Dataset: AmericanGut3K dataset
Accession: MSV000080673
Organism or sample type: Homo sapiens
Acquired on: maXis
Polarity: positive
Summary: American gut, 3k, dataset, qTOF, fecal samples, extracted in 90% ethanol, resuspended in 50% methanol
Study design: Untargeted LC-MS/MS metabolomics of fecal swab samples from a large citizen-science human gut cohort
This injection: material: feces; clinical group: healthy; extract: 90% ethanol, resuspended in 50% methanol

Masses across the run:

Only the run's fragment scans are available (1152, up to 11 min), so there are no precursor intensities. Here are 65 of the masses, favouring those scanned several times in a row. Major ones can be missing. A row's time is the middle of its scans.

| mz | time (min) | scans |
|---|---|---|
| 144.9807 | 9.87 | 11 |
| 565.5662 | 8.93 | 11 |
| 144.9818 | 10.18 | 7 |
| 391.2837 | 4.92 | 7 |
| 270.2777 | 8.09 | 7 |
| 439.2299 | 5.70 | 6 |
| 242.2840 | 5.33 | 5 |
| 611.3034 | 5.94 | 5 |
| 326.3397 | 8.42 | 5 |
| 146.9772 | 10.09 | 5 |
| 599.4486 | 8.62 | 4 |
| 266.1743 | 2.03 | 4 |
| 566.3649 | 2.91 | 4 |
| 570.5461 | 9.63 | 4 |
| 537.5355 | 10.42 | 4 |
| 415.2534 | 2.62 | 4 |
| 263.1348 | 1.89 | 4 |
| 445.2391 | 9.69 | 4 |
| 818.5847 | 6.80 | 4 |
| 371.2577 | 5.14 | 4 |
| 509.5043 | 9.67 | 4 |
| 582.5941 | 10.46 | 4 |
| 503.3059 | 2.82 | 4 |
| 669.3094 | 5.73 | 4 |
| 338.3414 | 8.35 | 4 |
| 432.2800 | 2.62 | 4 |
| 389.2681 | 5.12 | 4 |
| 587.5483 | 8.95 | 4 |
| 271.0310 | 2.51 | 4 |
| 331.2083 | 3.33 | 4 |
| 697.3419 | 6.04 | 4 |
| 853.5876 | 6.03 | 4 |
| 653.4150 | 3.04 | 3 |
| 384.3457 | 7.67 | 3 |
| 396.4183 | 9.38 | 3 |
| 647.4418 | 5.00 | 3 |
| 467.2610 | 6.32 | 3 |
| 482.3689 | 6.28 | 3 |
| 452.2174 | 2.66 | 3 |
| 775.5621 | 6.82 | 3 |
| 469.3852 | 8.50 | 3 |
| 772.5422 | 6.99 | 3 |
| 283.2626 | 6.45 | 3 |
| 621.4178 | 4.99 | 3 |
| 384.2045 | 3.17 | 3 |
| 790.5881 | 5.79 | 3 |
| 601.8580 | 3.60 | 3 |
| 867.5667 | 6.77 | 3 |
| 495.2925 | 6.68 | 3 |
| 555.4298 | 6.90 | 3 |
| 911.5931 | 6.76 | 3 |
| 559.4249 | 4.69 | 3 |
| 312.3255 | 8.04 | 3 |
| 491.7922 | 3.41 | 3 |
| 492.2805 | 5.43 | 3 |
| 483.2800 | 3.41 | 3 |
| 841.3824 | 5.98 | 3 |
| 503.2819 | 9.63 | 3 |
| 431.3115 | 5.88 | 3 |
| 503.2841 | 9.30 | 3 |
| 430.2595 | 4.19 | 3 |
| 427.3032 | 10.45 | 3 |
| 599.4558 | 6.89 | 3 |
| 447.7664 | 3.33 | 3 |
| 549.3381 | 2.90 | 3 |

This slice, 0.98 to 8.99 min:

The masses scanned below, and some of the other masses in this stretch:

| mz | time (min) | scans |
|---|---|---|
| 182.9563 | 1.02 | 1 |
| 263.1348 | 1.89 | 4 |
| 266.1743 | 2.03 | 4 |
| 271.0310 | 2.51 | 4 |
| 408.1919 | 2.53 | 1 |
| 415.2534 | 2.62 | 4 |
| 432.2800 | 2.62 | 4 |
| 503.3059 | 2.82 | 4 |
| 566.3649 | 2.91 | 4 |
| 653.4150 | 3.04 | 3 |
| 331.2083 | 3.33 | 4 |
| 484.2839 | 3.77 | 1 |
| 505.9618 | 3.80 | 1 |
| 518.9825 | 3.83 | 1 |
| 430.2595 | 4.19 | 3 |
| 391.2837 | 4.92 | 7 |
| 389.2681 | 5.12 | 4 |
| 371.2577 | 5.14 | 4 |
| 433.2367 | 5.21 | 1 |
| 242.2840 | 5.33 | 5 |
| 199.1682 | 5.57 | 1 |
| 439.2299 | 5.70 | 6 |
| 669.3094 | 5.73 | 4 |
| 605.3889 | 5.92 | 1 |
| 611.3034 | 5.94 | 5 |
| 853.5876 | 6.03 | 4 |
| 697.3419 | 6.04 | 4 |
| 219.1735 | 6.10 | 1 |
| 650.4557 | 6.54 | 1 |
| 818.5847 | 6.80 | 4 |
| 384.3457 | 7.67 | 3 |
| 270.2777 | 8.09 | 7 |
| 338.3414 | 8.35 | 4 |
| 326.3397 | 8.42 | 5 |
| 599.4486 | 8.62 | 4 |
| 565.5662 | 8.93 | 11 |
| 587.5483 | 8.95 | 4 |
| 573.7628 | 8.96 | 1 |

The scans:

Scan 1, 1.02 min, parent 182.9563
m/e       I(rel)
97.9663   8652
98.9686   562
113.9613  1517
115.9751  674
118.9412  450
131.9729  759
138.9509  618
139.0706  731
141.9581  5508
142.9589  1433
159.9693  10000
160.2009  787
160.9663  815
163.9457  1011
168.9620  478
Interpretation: Reads as inorganic or metal-containing ion. Estimated probability 0.80.

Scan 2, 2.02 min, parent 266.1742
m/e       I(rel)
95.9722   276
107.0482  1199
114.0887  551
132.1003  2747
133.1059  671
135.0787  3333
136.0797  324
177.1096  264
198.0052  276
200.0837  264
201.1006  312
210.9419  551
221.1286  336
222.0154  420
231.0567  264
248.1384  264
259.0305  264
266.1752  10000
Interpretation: Ion formula probably C15H24NO3+. This scan alone may not settle the call.

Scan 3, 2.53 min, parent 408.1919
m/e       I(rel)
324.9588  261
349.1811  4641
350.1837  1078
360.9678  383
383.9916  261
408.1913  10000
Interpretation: Formula candidates: C23H26N3O4+ 0.12.

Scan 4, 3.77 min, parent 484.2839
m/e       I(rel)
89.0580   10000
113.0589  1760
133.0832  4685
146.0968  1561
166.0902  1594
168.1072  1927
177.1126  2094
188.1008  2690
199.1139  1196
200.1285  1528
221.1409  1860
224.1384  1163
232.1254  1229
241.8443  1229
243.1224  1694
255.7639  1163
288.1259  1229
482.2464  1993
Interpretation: [M+H]+ of C20H41N3O10; best candidate, uncertain: [N-]=[N+]=NCCOCCOCCOCCOCCOCCOCCOCCOCCOCCO. This scan alone may not settle the call. Estimated probability 0.59.
Fragment ions: m/z 243.1224 C12H19O5+ | m/z 232.1254 C18H16+• | m/z 224.1384 C11H18N3O2+ | m/z 221.1409 C13H19NO2+• | m/z 200.1285 C10H18NO3+ | m/z 177.1126 C8H17O4+ | m/z 146.0968 C10H12N+ | m/z 113.0589 C6H9O2+
Chance of each structure for C20H41N3O10 [M+H]+: [N-]=[N+]=NCCOCCOCCOCCOCCOCCOCCOCCOCCOCCO (0.59) | not listed (0.41)

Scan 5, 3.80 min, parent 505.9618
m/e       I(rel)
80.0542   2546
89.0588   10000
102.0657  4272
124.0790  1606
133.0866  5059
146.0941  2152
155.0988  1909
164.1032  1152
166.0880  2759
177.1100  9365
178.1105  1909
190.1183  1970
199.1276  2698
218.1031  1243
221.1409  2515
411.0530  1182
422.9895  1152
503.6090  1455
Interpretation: Small ions: 133.0866 C6H13O3+, 102.0657 C3H8N3O+, 89.0588 C4H9O2+. Commonly read as 133.0866 (polyethylene glycol unit), 89.0588 (polyethylene glycol unit), though other structures fit.

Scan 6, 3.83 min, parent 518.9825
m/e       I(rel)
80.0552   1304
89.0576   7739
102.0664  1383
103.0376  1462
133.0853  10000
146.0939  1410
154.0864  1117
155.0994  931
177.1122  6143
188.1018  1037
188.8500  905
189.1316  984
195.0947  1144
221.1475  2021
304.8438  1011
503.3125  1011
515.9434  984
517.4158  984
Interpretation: Small ions: 154.0864 C8H12NO2+.

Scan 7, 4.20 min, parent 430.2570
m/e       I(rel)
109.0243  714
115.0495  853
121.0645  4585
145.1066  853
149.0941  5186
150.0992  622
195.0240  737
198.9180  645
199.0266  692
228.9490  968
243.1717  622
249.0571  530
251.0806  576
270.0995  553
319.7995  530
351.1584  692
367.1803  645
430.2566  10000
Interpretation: Ion formula C25H36NO5+; adduct and structure open. This scan alone may not settle the call.

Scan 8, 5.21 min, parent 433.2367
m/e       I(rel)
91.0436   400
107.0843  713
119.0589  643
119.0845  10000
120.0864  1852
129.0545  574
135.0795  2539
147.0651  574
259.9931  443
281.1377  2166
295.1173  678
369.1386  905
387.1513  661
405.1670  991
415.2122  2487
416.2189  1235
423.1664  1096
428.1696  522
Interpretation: Small ions: 119.0845 C9H11+. Formula candidates: C28H33O4+ 0.13.

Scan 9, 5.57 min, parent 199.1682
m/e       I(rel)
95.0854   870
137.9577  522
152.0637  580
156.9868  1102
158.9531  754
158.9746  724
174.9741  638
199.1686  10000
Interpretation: Ion formula probably C12H23O2+. This scan alone may not settle the call.

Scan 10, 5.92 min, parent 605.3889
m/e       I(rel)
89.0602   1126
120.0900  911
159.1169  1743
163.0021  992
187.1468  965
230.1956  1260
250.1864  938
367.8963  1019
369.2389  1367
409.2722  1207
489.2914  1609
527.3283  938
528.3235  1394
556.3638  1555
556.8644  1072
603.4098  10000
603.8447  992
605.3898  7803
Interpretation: Ion formula probably C29H58NaO11+. Another ion of the same compound would help confirm this. Some main peaks are unassigned, so the spectrum may be mixed.

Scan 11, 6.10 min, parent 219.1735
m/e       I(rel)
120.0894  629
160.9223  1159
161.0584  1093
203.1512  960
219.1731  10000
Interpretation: Ion formula probably C15H23O+. This scan alone may not settle the call.

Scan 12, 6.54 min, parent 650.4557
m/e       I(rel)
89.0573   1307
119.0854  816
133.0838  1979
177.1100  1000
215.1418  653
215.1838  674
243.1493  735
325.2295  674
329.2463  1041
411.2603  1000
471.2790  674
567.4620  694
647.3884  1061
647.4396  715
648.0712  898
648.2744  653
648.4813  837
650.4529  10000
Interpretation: Ion formula probably C32H66NaO11+. The selected precursor is its M+1 isotope peak.

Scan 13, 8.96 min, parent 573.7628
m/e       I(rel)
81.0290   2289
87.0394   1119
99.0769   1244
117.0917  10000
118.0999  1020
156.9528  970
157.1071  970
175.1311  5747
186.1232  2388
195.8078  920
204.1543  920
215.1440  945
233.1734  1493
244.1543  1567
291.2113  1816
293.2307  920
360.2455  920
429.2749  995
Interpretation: Small ions: 117.0917 C6H13O2+.

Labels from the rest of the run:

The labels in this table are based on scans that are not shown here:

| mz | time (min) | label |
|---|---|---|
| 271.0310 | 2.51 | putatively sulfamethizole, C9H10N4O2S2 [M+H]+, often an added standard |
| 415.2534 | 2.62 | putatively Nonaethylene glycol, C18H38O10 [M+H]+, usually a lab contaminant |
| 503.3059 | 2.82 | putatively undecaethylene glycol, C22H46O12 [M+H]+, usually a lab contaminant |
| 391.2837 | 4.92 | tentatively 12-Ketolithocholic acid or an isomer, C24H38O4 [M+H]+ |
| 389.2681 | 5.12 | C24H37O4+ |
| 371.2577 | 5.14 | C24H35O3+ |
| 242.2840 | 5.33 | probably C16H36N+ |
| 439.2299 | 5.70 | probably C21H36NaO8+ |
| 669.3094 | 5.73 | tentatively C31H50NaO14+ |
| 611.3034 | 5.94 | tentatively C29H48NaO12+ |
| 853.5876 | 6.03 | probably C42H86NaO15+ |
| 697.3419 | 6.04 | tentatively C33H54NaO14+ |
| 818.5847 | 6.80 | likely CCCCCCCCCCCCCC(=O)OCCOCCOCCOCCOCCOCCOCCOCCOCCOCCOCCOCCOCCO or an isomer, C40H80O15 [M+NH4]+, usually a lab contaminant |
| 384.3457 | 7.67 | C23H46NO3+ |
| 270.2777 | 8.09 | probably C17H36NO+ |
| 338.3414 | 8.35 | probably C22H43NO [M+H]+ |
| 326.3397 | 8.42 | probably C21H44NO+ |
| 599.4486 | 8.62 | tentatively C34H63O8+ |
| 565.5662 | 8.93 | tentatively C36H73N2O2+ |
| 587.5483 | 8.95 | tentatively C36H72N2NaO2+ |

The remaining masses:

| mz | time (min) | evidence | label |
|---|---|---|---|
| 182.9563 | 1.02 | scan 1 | probably an inorganic or metal-containing ion |
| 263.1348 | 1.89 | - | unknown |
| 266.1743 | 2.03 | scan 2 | tentatively C15H24NO3+ |
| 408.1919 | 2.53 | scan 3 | unknown |
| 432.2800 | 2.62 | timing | probably [M+NH4]+ of the molecule that gives 415.2534 (putatively Nonaethylene glycol), usually a lab contaminant |
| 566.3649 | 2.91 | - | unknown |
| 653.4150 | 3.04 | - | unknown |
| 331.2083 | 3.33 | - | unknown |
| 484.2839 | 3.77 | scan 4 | tentatively [N-]=[N+]=NCCOCCOCCOCCOCCOCCOCCOCCOCCOCCO, C20H41N3O10 [M+H]+, usually a lab contaminant |
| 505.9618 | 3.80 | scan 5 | unknown |
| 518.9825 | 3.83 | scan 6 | unknown |
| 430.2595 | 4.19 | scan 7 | probably C25H36NO5+ |
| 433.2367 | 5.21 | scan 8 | unknown |
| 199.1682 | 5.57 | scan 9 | tentatively C12H23O2+ |
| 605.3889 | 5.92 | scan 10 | tentatively C29H58NaO11+ (the spectrum may be mixed) |
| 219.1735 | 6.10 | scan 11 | tentatively C15H23O+ |
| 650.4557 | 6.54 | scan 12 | perhaps an isotope peak of C32H66NaO11+ |
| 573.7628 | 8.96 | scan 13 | unknown |

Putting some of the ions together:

- At 2.62 min, 2 masses probably come from one molecule, putatively Nonaethylene glycol (C18H38O10), usually a lab contaminant: 415.2534 [M+H]+ and 432.2800 [M+NH4]+.